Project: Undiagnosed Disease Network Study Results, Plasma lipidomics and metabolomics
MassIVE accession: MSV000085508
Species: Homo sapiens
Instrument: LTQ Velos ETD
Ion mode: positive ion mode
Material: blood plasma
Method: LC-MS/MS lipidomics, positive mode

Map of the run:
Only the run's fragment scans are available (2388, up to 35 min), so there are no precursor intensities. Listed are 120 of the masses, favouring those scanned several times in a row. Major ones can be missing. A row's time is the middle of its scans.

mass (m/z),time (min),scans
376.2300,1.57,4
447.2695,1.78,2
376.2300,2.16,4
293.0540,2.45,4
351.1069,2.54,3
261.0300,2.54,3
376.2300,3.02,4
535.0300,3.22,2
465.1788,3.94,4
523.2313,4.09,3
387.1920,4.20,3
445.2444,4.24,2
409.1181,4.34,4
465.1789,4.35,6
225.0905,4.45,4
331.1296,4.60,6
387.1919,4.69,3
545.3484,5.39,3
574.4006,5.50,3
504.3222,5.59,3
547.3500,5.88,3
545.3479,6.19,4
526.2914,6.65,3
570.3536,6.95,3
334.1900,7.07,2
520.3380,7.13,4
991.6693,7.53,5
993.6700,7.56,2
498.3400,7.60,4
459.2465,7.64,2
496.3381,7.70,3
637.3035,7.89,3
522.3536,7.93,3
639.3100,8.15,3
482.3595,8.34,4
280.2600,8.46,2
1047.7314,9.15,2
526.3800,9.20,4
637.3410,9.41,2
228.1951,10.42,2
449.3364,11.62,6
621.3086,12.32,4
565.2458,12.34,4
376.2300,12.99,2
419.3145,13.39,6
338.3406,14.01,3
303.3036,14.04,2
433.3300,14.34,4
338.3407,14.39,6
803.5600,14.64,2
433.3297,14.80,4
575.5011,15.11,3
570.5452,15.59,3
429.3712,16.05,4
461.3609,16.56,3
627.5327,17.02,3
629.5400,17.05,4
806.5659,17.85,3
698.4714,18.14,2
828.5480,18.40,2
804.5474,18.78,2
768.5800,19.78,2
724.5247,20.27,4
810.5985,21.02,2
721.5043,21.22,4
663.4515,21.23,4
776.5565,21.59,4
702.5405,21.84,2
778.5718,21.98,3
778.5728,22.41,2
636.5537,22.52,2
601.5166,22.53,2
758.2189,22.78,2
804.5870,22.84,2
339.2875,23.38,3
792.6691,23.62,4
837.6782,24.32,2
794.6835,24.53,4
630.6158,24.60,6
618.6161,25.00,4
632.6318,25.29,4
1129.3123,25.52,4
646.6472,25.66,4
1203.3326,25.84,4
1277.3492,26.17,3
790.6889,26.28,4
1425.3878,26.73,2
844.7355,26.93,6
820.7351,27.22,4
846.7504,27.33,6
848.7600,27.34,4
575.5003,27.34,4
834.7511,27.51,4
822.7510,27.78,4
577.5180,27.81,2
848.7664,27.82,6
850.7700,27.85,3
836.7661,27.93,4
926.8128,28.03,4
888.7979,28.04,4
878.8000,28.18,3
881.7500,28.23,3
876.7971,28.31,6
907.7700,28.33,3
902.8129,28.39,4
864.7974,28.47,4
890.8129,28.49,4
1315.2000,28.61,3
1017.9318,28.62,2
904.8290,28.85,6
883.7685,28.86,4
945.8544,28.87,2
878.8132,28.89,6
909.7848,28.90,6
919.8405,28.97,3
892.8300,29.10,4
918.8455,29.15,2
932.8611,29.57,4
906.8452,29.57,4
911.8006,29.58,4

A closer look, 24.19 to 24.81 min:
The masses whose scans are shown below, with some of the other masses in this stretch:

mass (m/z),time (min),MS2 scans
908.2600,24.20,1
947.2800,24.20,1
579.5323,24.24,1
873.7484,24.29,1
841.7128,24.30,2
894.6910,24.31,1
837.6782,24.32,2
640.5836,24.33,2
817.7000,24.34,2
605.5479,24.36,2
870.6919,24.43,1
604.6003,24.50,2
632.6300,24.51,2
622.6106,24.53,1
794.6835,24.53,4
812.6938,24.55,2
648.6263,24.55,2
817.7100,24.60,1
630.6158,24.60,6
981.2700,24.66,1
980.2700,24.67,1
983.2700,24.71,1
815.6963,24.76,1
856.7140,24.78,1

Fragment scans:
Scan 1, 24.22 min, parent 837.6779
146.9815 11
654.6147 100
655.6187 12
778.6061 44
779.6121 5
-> Probably SM 42:1;O2, C47H95N2O6P, as [M+Na]+.
Fragment ions: 146.9815 = C2H5NaO4P+ | 778.6061 = C44H86NNaO6P+ (C3H9N lost)

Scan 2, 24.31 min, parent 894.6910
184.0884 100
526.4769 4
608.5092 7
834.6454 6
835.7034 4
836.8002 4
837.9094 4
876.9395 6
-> Probably PC 44:4, C52H96NO8P, as [M+H]+. A better scan would help confirm this.

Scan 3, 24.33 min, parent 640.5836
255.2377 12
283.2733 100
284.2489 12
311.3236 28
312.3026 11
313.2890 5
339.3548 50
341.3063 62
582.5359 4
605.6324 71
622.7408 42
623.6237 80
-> Best ion formula, uncertain: C39H78NO5+. Some main peaks are unassigned, so the spectrum may be mixed.

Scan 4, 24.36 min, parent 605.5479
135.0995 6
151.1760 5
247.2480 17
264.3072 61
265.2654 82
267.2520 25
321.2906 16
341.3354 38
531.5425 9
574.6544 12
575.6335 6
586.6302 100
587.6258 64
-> Ion formula C39H73O4+; adduct and structure open. A better scan would help confirm this.

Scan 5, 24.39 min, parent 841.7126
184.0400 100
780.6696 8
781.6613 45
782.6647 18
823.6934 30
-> Best ion formula, uncertain: C49H98N2O6P+. A better scan would help confirm this.

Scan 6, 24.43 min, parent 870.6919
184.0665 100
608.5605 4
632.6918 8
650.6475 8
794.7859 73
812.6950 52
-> Best ion formula, uncertain: C50H97NO8P+.

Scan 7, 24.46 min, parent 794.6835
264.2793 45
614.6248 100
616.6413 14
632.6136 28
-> Best ion formula, uncertain: C48H92NO7+.

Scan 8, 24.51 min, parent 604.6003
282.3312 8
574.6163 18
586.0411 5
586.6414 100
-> Ion formula C40H78NO2+; adduct and structure open. A better scan would help confirm this. Some main peaks are unassigned, so the spectrum may be mixed.

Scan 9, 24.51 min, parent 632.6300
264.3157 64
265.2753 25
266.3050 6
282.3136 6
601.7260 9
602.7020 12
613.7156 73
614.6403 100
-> Likely inorganic or metal-containing ion.

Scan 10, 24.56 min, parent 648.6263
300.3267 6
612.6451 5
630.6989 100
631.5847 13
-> Best ion formula, uncertain: C42H82NO3+.

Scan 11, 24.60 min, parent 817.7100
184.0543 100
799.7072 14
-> Best ion formula, uncertain: C47H98N2O6P+. A better scan would help confirm this. Some main peaks are unassigned, so the spectrum may be mixed.

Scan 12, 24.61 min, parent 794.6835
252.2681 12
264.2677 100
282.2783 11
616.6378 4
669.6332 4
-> Likely formula C48H93NO8 ([M+H-H2O]+, ion C48H92NO7+).
Fragment ions: 252.2681 = C17H34N+ | 264.2677 = C18H34N+ | 282.2783 = C18H36NO+ | 616.6378 = C42H82NO+

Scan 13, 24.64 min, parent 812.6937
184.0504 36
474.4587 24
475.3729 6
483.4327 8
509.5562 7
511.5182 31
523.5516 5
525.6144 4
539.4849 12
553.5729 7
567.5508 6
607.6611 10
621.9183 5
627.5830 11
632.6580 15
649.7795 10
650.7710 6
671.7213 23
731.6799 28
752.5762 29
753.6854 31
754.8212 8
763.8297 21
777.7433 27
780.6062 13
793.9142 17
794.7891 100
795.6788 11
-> Best ion formula, uncertain: C48H94NO8+. A better scan would help confirm this.

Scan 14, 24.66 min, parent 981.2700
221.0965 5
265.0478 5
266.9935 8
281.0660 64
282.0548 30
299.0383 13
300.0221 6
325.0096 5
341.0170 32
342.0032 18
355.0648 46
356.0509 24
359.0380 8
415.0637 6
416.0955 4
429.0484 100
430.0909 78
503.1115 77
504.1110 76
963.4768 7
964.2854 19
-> Likely siloxane background ion. A better scan would help confirm this.

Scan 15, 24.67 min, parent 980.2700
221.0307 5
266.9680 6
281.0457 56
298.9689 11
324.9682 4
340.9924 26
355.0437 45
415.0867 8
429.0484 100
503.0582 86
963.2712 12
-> Likely siloxane background ion. A better scan would help confirm this.

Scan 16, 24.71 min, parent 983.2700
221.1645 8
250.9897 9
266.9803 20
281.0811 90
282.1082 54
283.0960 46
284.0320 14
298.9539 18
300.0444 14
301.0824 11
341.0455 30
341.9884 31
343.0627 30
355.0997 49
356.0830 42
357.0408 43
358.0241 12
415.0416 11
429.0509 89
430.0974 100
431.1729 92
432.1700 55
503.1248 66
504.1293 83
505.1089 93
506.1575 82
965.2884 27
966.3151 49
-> Likely siloxane background ion. A better scan would help confirm this.

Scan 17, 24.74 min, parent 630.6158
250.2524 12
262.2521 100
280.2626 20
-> Ion formula C42H80NO2+; adduct and structure open. Class: Fatty Acyls.
Fragment ions: 250.2524 = C17H32N+ | 262.2521 = C18H32N+ | 280.2626 = C18H34NO+

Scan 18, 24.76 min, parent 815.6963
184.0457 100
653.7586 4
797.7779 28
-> Best ion formula, uncertain: C47H96N2O6P+. Some main peaks are unassigned, so the spectrum may be mixed.

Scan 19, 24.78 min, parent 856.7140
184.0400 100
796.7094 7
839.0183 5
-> Ion formula C50H99NO7P+; adduct and structure open. A better scan would help confirm this.

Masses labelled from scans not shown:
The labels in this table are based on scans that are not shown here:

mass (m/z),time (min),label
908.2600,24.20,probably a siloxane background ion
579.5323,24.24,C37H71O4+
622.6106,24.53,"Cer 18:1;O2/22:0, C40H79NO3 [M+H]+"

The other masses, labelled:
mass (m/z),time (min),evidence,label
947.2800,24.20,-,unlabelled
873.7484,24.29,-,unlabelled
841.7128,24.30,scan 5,tentatively C49H98N2O6P+
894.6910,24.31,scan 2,"likely PC 44:4, C52H96NO8P [M+H]+"
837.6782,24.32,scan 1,"likely SM 42:1;O2, C47H95N2O6P [M+Na]+"
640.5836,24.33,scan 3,tentatively C39H78NO5+ (the spectrum may be mixed)
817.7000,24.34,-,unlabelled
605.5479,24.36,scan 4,probably C39H73O4+
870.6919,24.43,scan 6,tentatively C50H97NO8P+
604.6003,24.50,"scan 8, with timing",probably [M+H-H2O]+ of the molecule that gives 622.6106 (Cer 18:1;O2/22:0)
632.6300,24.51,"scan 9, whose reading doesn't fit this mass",unlabelled
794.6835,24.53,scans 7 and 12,probably C48H93NO8 [M+H-H2O]+
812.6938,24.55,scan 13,tentatively C48H94NO8+
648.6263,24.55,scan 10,tentatively C42H82NO3+
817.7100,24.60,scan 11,tentatively C47H98N2O6P+ (the spectrum may be mixed)
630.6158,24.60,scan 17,C42H80NO2+
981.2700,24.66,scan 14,probably a siloxane background ion
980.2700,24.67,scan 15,probably a siloxane background ion
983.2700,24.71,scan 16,probably a siloxane background ion
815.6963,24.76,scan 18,tentatively C47H96N2O6P+ (the spectrum may be mixed)
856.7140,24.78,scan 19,probably C50H99NO7P+

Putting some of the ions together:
- At 24.53 min, 2 masses probably come from one molecule, Cer 18:1;O2/22:0 (C40H79NO3): 622.6106 [M+H]+ and 604.6003 [M+H-H2O]+.